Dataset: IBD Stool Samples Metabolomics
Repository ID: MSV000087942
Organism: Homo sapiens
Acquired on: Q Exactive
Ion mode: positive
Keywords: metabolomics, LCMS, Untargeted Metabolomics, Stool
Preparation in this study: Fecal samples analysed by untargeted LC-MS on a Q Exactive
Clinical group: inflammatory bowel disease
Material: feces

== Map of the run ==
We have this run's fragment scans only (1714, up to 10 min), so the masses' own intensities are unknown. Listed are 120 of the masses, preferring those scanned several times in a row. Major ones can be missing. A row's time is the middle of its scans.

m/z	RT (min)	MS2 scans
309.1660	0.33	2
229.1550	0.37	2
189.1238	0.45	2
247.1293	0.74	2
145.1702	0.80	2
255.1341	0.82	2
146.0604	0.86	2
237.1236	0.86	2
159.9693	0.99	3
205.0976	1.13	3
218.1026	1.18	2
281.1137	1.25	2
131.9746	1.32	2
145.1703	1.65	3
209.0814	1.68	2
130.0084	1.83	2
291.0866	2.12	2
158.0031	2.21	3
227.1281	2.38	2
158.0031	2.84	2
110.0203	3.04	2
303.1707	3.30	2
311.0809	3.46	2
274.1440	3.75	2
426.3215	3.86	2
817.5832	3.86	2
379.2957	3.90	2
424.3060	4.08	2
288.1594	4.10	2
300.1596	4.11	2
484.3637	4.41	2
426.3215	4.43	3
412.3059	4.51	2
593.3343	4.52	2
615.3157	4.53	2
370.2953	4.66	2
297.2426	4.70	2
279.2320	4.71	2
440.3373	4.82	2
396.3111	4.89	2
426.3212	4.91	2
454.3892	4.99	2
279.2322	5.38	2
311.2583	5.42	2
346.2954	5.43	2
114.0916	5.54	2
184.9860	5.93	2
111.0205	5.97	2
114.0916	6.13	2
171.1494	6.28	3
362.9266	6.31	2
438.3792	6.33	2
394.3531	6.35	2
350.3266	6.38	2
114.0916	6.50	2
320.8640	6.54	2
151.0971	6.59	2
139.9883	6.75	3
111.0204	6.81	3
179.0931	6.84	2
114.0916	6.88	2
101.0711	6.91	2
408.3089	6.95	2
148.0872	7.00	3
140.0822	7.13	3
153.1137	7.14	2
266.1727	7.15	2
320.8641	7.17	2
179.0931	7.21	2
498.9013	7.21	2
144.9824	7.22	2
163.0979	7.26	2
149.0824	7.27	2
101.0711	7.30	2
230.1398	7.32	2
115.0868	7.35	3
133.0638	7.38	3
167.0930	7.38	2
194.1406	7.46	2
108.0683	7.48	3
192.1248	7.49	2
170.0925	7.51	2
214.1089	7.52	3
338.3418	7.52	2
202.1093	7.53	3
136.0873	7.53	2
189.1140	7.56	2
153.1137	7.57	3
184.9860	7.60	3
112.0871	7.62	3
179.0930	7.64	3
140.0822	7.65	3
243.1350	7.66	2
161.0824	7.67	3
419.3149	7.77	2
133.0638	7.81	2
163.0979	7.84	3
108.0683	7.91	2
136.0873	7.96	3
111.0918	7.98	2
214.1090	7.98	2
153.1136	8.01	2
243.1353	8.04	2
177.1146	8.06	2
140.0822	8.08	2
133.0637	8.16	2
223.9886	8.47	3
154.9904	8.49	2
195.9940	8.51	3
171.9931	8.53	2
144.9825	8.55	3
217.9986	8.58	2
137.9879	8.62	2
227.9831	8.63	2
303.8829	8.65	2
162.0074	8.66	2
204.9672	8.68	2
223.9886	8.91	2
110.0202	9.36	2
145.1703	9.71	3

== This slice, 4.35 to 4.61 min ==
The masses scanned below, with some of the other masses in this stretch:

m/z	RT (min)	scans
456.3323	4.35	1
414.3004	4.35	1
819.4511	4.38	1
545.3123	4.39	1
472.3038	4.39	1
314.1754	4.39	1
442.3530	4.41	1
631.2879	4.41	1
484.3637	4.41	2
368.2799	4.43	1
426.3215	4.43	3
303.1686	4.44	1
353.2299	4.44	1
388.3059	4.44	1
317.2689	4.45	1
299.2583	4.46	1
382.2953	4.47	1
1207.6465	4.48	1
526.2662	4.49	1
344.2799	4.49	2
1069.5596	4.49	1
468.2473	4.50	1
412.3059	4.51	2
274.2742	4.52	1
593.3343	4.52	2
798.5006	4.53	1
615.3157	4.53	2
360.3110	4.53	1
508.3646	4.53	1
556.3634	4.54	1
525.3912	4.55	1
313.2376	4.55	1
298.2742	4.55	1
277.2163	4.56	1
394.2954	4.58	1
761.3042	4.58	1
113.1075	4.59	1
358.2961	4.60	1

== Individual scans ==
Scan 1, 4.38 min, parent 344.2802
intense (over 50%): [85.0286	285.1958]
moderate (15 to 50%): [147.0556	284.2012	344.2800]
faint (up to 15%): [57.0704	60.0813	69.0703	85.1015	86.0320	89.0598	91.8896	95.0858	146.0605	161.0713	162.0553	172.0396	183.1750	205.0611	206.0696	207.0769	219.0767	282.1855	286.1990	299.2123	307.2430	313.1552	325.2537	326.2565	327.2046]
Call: The ion is C19H38NO4+.

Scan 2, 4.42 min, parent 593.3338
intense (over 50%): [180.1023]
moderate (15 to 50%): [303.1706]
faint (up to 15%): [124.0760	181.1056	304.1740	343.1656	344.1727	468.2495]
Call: Tentatively Urobilinogen, CCC1=C(C)C(Cc2[nH]c(Cc3[nH]c(CC4NC(=O)C(C)=C4CC)c(C)c3CCC(=O)O)c(CCC(=O)O)c2C)NC1=O (C33H44N4O6, [M+H]+). (p = 0.65). Class: Tetrapyrroles and derivatives.
Structure candidates for C33H44N4O6 [M+H]+, most likely first: Urobilinogen, CCC1=C(C)C(Cc2[nH]c(Cc3[nH]c(CC4NC(=O)C(C)=C4CC)c(C)c3CCC(=O)O)c(CCC(=O)O)c2C)NC1=O: 65%; CCC1=C(C)C(Cc2[nH]c(Cc3[nH]c(CC4NC(=O)C(CC)=C4C)c(C)c3CCC(=O)O)c(CCC(=O)O)c2C)NC1=O: 6%; something else: 29%
Peak formulas, by exact mass: m/z 124.0760 C7H10NO+; m/z 180.1023 C10H14NO2+; m/z 303.1706 C17H23N2O3+

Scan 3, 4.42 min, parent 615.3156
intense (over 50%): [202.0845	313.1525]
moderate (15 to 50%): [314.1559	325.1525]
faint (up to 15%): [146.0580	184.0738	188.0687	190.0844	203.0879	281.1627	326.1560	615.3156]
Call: Comes out with scan 2, and the two masses fit one molecule, C33H44N4O6, as [M+H]+ there and [M+Na]+ here. Likely Urobilinogen, CCC1=C(C)C(Cc2[nH]c(Cc3[nH]c(CC4NC(=O)C(C)=C4CC)c(C)c3CCC(=O)O)c(CCC(=O)O)c2C)NC1=O (C33H44N4O6, [M+Na]+). (p = 0.73). Class: Tetrapyrroles and derivatives.
Structure candidates for C33H44N4O6 [M+Na]+, most likely first: Urobilinogen, CCC1=C(C)C(Cc2[nH]c(Cc3[nH]c(CC4NC(=O)C(C)=C4CC)c(C)c3CCC(=O)O)c(CCC(=O)O)c2C)NC1=O: 73%; CCC1=C(C)C(Cc2[nH]c(Cc3[nH]c(CC4NC(=O)C(CC)=C4C)c(C)c3CCC(=O)O)c(CCC(=O)O)c2C)NC1=O: 8%; something else: 19%
Peak formulas, by exact mass: m/z 146.0580 C7H9NNaO+; m/z 202.0845 C10H13NNaO2+; m/z 281.1627 C16H22N2NaO+; m/z 313.1525 C16H22N2NaO3+; m/z 615.3156 C33H44N4NaO6+ precursor

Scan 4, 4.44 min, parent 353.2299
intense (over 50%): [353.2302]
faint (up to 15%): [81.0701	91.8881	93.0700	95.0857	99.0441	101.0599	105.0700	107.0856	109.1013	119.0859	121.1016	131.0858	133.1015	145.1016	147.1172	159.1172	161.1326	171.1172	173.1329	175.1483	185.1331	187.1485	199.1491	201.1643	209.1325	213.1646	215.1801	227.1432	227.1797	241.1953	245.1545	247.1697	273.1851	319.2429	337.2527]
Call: Best ion formula, uncertain: C18H34NaO5+. (p = 0.76).
Peak formulas, by exact mass: m/z 81.0701 C6H9+; m/z 93.0700 C7H9+; m/z 95.0857 C7H11+; m/z 99.0441 C5H7O2+; m/z 101.0599 C5H9O2+; m/z 105.0700 C8H9+; m/z 107.0856 C8H11+; m/z 109.1013 C8H13+; m/z 119.0859 C9H11+; m/z 121.1016 C9H13+; m/z 131.0858 C10H11+; m/z 133.1015 C10H13+; m/z 145.1016 C11H13+; m/z 147.1172 C11H15+; m/z 159.1172 C12H15+; m/z 161.1326 C12H17+; m/z 171.1172 C13H15+; m/z 173.1329 C13H17+; m/z 175.1483 C13H19+; m/z 185.1331 C14H17+; m/z 187.1485 C14H19+; m/z 199.1491 C15H19+; m/z 201.1643 C15H21+; m/z 213.1646 C16H21+; m/z 215.1801 C16H23+; m/z 227.1797 C17H23+; m/z 247.1697 C16H23O2+; m/z 353.2302 C18H34NaO5+ precursor

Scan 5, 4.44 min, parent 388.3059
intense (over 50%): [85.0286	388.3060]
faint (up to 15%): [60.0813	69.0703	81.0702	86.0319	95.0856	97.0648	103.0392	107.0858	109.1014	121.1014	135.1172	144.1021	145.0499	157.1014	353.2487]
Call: [M+H]+ of CAR 14:0;O, C21H41NO5 (rule-based lipid annotation).
Peak formulas, by exact mass: m/z 60.0813 C3H10N+; m/z 85.0286 C4H5O2+; m/z 144.1021 C7H14NO2+; m/z 145.0499 C6H9O4+; m/z 388.3060 C21H42NO5+ precursor

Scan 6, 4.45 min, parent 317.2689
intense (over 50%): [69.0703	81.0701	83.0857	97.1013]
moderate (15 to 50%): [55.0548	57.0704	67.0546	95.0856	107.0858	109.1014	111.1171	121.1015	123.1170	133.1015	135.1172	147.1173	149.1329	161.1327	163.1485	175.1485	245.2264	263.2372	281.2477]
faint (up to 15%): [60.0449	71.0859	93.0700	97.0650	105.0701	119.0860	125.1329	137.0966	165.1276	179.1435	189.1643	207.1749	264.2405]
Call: Likely 9,10-Dihydroxystearic acid, CCCCCCCCC(O)C(O)CCCCCCCC(=O)O or a close isomer (C18H36O4, [M+H]+). (p = 0.83). Class: Fatty Acyls.
Peak formulas, by exact mass: m/z 55.0548 C4H7+; m/z 57.0704 C4H9+; m/z 67.0546 C5H7+; m/z 69.0703 C5H9+; m/z 71.0859 C5H11+; m/z 81.0701 C6H9+; m/z 83.0857 C6H11+; m/z 93.0700 C7H9+; m/z 95.0856 C7H11+; m/z 97.0650 C6H9O+; m/z 97.1013 C7H13+; m/z 105.0701 C8H9+; m/z 107.0858 C8H11+; m/z 109.1014 C8H13+; m/z 111.1171 C8H15+; m/z 119.0860 C9H11+; m/z 121.1015 C9H13+; m/z 123.1170 C9H15+; m/z 125.1329 C9H17+; m/z 133.1015 C10H13+; m/z 135.1172 C10H15+; m/z 137.0966 C9H13O+; m/z 147.1173 C11H15+; m/z 149.1329 C11H17+; m/z 161.1327 C12H17+; m/z 163.1485 C12H19+; m/z 165.1276 C11H17O+; m/z 245.2264 C18H29+; m/z 263.2372 C18H31O+ (3 H2O lost); m/z 281.2477 C18H33O2+ (2 H2O lost)

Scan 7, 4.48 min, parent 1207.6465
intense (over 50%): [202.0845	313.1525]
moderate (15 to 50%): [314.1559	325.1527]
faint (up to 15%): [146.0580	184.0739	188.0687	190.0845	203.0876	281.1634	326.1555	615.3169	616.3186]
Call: Elutes with scan 3, and together they fit one molecule, C33H44N4O6, as [M+Na]+ there and [2M+Na]+ here. That would make the ion C66H88N8NaO12+.
Peak formulas, by exact mass: m/z 146.0580 C7H9NNaO+

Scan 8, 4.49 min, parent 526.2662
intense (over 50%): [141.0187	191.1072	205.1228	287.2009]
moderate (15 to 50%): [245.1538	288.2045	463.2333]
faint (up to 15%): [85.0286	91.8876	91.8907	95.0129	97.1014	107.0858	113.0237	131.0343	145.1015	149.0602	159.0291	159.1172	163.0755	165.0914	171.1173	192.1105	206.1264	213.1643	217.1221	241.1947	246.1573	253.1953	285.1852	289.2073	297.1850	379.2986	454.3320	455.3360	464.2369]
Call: C26H40NO10+; most likely C26H36O10 as [M+NH4]+. No structure assigned. (p = 0.87). Class: Prenol lipids.
Peak formulas, by exact mass: m/z 85.0286 C4H5O2+; m/z 113.0237 C5H5O3+; m/z 131.0343 C5H7O4+; m/z 141.0187 C6H5O4+; m/z 149.0602 C9H9O2+; m/z 159.0291 C6H7O5+; m/z 163.0755 C10H11O2+; m/z 165.0914 C10H13O2+; m/z 191.1072 C12H15O2+; m/z 205.1228 C13H17O2+; m/z 213.1643 C16H21+; m/z 217.1221 C14H17O2+; m/z 245.1538 C16H21O2+; m/z 287.2009 C19H27O2+; m/z 463.2333 C25H35O8+ (CH5NO2 lost)

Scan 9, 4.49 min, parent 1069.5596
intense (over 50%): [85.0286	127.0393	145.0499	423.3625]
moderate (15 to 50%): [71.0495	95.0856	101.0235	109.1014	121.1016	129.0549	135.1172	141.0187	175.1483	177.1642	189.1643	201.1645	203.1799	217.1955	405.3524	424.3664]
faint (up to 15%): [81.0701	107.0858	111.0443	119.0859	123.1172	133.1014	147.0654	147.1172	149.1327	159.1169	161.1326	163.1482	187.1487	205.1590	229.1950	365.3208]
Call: Likely Soyasaponin bg, CC1=C(O)C(=O)CC(OC2CC(C)(C)CC3C4=CCC5C6(C)CCC(OC7OC(C(=O)O)C(O)C(O)C7OC7OC(CO)C(O)C(O)C7OC7OC(C)C(O)C(O)C7O)C(C)(CO)C6CCC5(C)C4(C)CCC23C)O1 or a close isomer (C54H84O21, [M+H]+). (p = 0.89).
Structure candidates, most likely first: Soyasaponin bg, CC1=C(O)C(=O)CC(OC2CC(C)(C)CC3C4=CCC5C6(C)CCC(OC7OC(C(=O)O)C(O)C(O)C7OC7OC(CO)C(O)C(O)C7OC7OC(C)C(O)C(O)C7O)C(C)(CO)C6CCC5(C)C4(C)CCC23C)O1 as [M+H]+: 21%; Primulic acid, CC1OC(OC2C(OC3CCC4(C)C(CCC5(C)C4CC=C4C6CC(C)(C)CCC6(CO)C(O)CC45C)C3(C)C)OC(C(=O)O)C(OC3OC(COC4OC(CO)C(O)C(O)C4O)C(O)C(O)C3O)C2O)C(O)C(O)C1O as [M+H-2H2O]+: 3%; something else: 76%
Peak formulas, by exact mass: m/z 71.0495 C4H7O+; m/z 81.0701 C6H9+; m/z 85.0286 C4H5O2+; m/z 95.0856 C7H11+; m/z 101.0235 C4H5O3+; m/z 107.0858 C8H11+; m/z 109.1014 C8H13+; m/z 111.0443 C6H7O2+; m/z 119.0859 C9H11+; m/z 121.1016 C9H13+; m/z 123.1172 C9H15+; m/z 127.0393 C6H7O3+; m/z 129.0549 C6H9O3+; m/z 133.1014 C10H13+; m/z 135.1172 C10H15+; m/z 141.0187 C6H5O4+; m/z 145.0499 C6H9O4+; m/z 147.0654 C6H11O4+; m/z 147.1172 C11H15+; m/z 149.1327 C11H17+; m/z 159.1169 C12H15+; m/z 161.1326 C12H17+; m/z 163.1482 C12H19+; m/z 175.1483 C13H19+; m/z 177.1642 C13H21+; m/z 187.1487 C14H19+; m/z 189.1643 C14H21+; m/z 201.1645 C15H21+; m/z 203.1799 C15H23+; m/z 205.1590 C14H21O+; m/z 217.1955 C16H25+; m/z 229.1950 C17H25+; m/z 365.3208 C27H41+; m/z 405.3524 C30H45+; m/z 423.3625 C30H47O+

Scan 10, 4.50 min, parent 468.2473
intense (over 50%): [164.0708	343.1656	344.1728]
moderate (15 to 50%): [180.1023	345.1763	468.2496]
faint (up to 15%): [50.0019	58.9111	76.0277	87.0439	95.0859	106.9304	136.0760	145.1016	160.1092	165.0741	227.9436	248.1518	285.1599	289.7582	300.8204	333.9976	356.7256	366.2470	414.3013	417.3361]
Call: Fragments with one fitting formula: 145.1016 C11H13+, 136.0760 C8H10NO+, 95.0859 C7H11+.

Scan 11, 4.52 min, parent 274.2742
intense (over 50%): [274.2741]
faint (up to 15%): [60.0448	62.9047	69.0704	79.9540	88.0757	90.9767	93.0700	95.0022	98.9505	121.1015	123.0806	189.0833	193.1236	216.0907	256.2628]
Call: The ion is C16H36NO2+.

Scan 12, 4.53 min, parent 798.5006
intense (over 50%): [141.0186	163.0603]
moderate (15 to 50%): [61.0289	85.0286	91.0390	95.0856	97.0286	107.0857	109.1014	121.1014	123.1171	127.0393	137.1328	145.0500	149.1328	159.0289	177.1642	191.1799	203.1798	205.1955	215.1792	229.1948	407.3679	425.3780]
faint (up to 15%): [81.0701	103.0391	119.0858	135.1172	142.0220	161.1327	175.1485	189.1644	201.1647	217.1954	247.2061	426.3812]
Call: C42H72NO13+; most likely C42H68O13 as [M+NH4]+. No structure assigned. (p = 0.99). Class: Prenol lipids.
Structure candidates for C42H68O13 [M+NH4]+, most likely first: Azukisaponin I, CC1(C)CC(O)C2(C)CCC3(C)C(=CCC4C5(C)CCC(OC6OC(C(=O)O)C(O)C(O)C6OC6OC(CO)C(O)C(O)C6O)C(C)(C)C5CCC43C)C2C1: 20%; CC1(C)CCC2(C)C(O)CC3(C)C(=CCC4C5(C)CCC(OC6OC(C(=O)O)C(O)C(O)C6OC6OC(CO)C(O)C(O)C6O)C(C)(C)C5CCC43C)C2C1: 5%; CC1(C)CCC2(CO)CCC3(C)C(=CCC4C5(C)CCC(OC6OC(C(=O)O)C(O)C(OC7OC(CO)C(O)C(O)C7O)C6O)C(C)(C)C5CCC43C)C2C1 (in silico): 3%; something else: 72%
Peak formulas, by exact mass: m/z 61.0289 C2H5O2+; m/z 81.0701 C6H9+; m/z 85.0286 C4H5O2+; m/z 91.0390 C3H7O3+; m/z 95.0856 C7H11+; m/z 97.0286 C5H5O2+; m/z 103.0391 C4H7O3+; m/z 107.0857 C8H11+; m/z 109.1014 C8H13+; m/z 119.0858 C9H11+; m/z 121.1014 C9H13+; m/z 123.1171 C9H15+; m/z 127.0393 C6H7O3+; m/z 135.1172 C10H15+; m/z 137.1328 C10H17+; m/z 141.0186 C6H5O4+; m/z 145.0500 C6H9O4+; m/z 149.1328 C11H17+; m/z 159.0289 C6H7O5+; m/z 161.1327 C12H17+; m/z 163.0603 C6H11O5+; m/z 175.1485 C13H19+; m/z 177.1642 C13H21+; m/z 189.1644 C14H21+; m/z 191.1799 C14H23+; m/z 201.1647 C15H21+; m/z 203.1798 C15H23+; m/z 205.1955 C15H25+; m/z 215.1792 C16H23+; m/z 217.1954 C16H25+; m/z 229.1948 C17H25+; m/z 247.2061 C17H27O+; m/z 407.3679 C30H47+; m/z 425.3780 C30H49O+

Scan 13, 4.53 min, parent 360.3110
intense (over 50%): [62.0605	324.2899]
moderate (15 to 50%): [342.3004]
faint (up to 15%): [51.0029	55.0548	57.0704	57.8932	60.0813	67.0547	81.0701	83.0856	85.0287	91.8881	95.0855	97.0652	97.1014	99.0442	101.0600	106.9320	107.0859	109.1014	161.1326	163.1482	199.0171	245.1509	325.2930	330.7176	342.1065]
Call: The ion is C20H42NO4+. (p = 1.00).
Peak formulas, by exact mass: m/z 57.0704 C4H9+; m/z 62.0605 C2H8NO+; m/z 67.0547 C5H7+; m/z 81.0701 C6H9+; m/z 83.0856 C6H11+; m/z 85.0287 C4H5O2+; m/z 95.0855 C7H11+; m/z 97.0652 C6H9O+; m/z 97.1014 C7H13+; m/z 101.0600 C5H9O2+; m/z 109.1014 C8H13+; m/z 161.1326 C12H17+; m/z 324.2899 C20H38NO2+ (2 H2O lost); m/z 342.3004 C20H40NO3+ (H2O lost)

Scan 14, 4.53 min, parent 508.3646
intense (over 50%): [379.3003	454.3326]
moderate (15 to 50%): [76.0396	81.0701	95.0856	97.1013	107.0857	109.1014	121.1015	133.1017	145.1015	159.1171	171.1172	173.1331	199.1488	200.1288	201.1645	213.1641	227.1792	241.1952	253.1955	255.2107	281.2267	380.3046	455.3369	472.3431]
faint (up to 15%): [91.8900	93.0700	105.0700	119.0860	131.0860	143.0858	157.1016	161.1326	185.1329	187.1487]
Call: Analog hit: a known compound | CC(CCCNCC(=O)O)C1CCC2C3C(O)CC4CC(O)CCC4(C)C3CC(O)C12C | [M+H]+ | delta +56.0262 | +C3H4O. That gives C29H49NO6 ([M+H]+). The link is tentative.
Peak formulas, by exact mass: m/z 81.0701 C6H9+; m/z 93.0700 C7H9+; m/z 95.0856 C7H11+; m/z 105.0700 C8H9+; m/z 107.0857 C8H11+; m/z 109.1014 C8H13+; m/z 119.0860 C9H11+; m/z 121.1015 C9H13+; m/z 131.0860 C10H11+; m/z 133.1017 C10H13+; m/z 143.0858 C11H11+; m/z 145.1015 C11H13+; m/z 157.1016 C12H13+; m/z 159.1171 C12H15+; m/z 161.1326 C12H17+; m/z 171.1172 C13H15+; m/z 173.1331 C13H17+; m/z 185.1329 C14H17+; m/z 187.1487 C14H19+; m/z 199.1488 C15H19+; m/z 200.1288 C10H18NO3+; m/z 201.1645 C15H21+; m/z 213.1641 C16H21+; m/z 227.1792 C17H23+; m/z 241.1952 C18H25+; m/z 253.1955 C19H25+; m/z 379.3003 C27H39O+; m/z 454.3326 C29H44NO3+ (3 H2O lost); m/z 472.3431 C29H46NO4+ (2 H2O lost)

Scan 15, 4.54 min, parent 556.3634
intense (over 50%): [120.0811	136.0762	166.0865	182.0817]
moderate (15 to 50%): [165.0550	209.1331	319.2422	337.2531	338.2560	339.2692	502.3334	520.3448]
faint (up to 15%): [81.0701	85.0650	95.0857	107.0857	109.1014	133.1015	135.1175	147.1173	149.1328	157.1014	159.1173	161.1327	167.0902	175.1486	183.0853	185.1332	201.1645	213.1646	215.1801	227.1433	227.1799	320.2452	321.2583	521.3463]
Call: C33H50NO6+; most likely C33H49NO6 as [M+H]+. No structure assigned. (p = 0.98). Class: Steroids and steroid derivatives.
Structure candidates for C33H49NO6 [M+H]+, most likely first: Phe-CA, CC(CCC(=O)NC(Cc1ccccc1)C(=O)O)C1CCC2C3C(O)CC4CC(O)CCC4(C)C3CC(O)C12C: 26%; Tyr-HDCA, CC(CCC(=O)NC(Cc1ccc(O)cc1)C(=O)O)C1CCC2C3CC(O)C4CC(O)CCC4(C)C3CCC12C (in silico): 12%; something else: 62%
Peak formulas, by exact mass: m/z 81.0701 C6H9+; m/z 85.0650 C5H9O+; m/z 95.0857 C7H11+; m/z 107.0857 C8H11+; m/z 109.1014 C8H13+; m/z 120.0811 C8H10N+; m/z 133.1015 C10H13+; m/z 135.1175 C10H15+; m/z 136.0762 C8H10NO+; m/z 147.1173 C11H15+; m/z 149.1328 C11H17+; m/z 157.1014 C12H13+; m/z 159.1173 C12H15+; m/z 161.1327 C12H17+; m/z 165.0550 C9H9O3+; m/z 166.0865 C9H12NO2+; m/z 175.1486 C13H19+; m/z 182.0817 C9H12NO3+; m/z 185.1332 C14H17+; m/z 201.1645 C15H21+; m/z 209.1331 C16H17+; m/z 213.1646 C16H21+; m/z 215.1801 C16H23+; m/z 227.1433 C16H19O+; m/z 227.1799 C17H23+; m/z 319.2422 C24H31+; m/z 321.2583 C24H33+; m/z 337.2531 C24H33O+; m/z 339.2692 C24H35O+; m/z 502.3334 C33H44NO3+ (3 H2O lost); m/z 520.3448 C33H46NO4+ (2 H2O lost)

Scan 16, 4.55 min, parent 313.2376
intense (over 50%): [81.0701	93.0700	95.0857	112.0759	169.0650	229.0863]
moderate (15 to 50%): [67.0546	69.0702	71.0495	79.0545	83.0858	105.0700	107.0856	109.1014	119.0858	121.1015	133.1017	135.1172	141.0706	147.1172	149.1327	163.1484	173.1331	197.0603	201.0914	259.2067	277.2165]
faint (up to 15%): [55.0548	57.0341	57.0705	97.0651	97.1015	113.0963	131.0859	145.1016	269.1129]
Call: The ion is C18H33O4+. This scan alone may not settle the call. (p = 0.98).
Peak formulas, by exact mass: m/z 55.0548 C4H7+; m/z 57.0341 C3H5O+; m/z 57.0705 C4H9+; m/z 67.0546 C5H7+; m/z 69.0702 C5H9+; m/z 71.0495 C4H7O+; m/z 79.0545 C6H7+; m/z 81.0701 C6H9+; m/z 83.0858 C6H11+; m/z 93.0700 C7H9+; m/z 95.0857 C7H11+; m/z 97.0651 C6H9O+; m/z 97.1015 C7H13+; m/z 105.0700 C8H9+; m/z 107.0856 C8H11+; m/z 109.1014 C8H13+; m/z 113.0963 C7H13O+; m/z 119.0858 C9H11+; m/z 121.1015 C9H13+; m/z 131.0859 C10H11+; m/z 133.1017 C10H13+; m/z 135.1172 C10H15+; m/z 141.0706 C11H9+; m/z 145.1016 C11H13+; m/z 147.1172 C11H15+; m/z 149.1327 C11H17+; m/z 163.1484 C12H19+; m/z 259.2067 C18H27O+ (3 H2O lost); m/z 277.2165 C18H29O2+ (2 H2O lost)

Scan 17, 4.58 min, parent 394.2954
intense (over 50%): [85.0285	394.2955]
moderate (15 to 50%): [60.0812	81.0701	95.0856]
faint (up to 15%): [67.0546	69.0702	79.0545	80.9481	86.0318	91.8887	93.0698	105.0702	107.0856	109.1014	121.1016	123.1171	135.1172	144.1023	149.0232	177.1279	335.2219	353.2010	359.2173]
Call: Fragments are those of a acylcarnitine. Mass fits CAR 16:3, C23H39NO4, as [M+H]+.
Peak formulas, by exact mass: m/z 60.0812 C3H10N+; m/z 67.0546 C5H7+; m/z 81.0701 C6H9+; m/z 85.0285 C4H5O2+; m/z 95.0856 C7H11+; m/z 109.1014 C8H13+; m/z 123.1171 C9H15+; m/z 394.2955 C23H40NO4+ precursor

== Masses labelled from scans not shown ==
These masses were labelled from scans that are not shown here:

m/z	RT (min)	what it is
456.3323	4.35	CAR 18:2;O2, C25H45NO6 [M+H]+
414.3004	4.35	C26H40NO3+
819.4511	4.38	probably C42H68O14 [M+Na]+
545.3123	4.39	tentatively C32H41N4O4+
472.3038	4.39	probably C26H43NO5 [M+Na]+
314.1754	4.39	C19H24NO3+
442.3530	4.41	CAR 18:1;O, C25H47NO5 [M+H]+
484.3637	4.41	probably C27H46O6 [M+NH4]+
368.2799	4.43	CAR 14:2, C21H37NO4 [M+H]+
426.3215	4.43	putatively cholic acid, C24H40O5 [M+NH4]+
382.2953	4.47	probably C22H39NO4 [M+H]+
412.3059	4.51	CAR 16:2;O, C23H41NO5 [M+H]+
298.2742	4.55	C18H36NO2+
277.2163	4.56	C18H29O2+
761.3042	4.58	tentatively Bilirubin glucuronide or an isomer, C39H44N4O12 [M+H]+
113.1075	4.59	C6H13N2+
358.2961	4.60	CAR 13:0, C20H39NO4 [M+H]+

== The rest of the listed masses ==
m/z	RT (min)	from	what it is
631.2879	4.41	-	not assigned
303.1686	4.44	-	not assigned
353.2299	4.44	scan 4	tentatively C18H34NaO5+
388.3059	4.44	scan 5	CAR 14:0;O, C21H41NO5 [M+H]+
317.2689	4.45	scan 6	likely 9,10-Dihydroxystearic acid or an isomer, C18H36O4 [M+H]+
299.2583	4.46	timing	probably [M+H-H2O]+ of the molecule that gives 317.2689 (likely 9,10-Dihydroxystearic acid or an isomer)
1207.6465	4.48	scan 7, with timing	probably [2M+Na]+ of the molecule that gives 615.3157 (likely Urobilinogen)
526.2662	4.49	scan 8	probably C26H36O10 [M+NH4]+
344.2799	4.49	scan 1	probably C19H38NO4+
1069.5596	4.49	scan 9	likely Soyasaponin bg or an isomer, C54H84O21 [M+H]+
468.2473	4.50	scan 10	not assigned
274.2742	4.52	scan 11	probably C16H36NO2+
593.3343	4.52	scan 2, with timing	probably [M+H]+ of the molecule that gives 615.3157 (likely Urobilinogen)
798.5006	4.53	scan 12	probably C42H68O13 [M+NH4]+
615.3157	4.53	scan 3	likely Urobilinogen, C33H44N4O6 [M+Na]+
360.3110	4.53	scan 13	C20H42NO4+
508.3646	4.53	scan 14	probably C29H49NO6 [M+H]+
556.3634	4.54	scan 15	probably C33H49NO6 [M+H]+
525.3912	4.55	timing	probably [M+NH4]+ of the molecule that gives 508.3646 (C29H49NO6)
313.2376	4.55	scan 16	probably C18H33O4+
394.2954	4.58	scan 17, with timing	CAR 16:3, C23H39NO4 [M+H]+, though it may just be [M+H-H2O]+ of the molecule that gives 412.3059 (CAR 16:2;O)

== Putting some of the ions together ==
- At 4.45 min, 2 masses probably come from one molecule, likely 9,10-Dihydroxystearic acid or an isomer (C18H36O4): 317.2689 [M+H]+ and 299.2583 [M+H-H2O]+.
- At 4.53 min, 3 masses probably come from one molecule, likely Urobilinogen (C33H44N4O6): 615.3157 [M+Na]+, 593.3343 [M+H]+ and 1207.6465 [2M+Na]+.
- At 4.53 min, 2 masses probably come from one molecule, C29H49NO6: 508.3646 [M+H]+ and 525.3912 [M+NH4]+.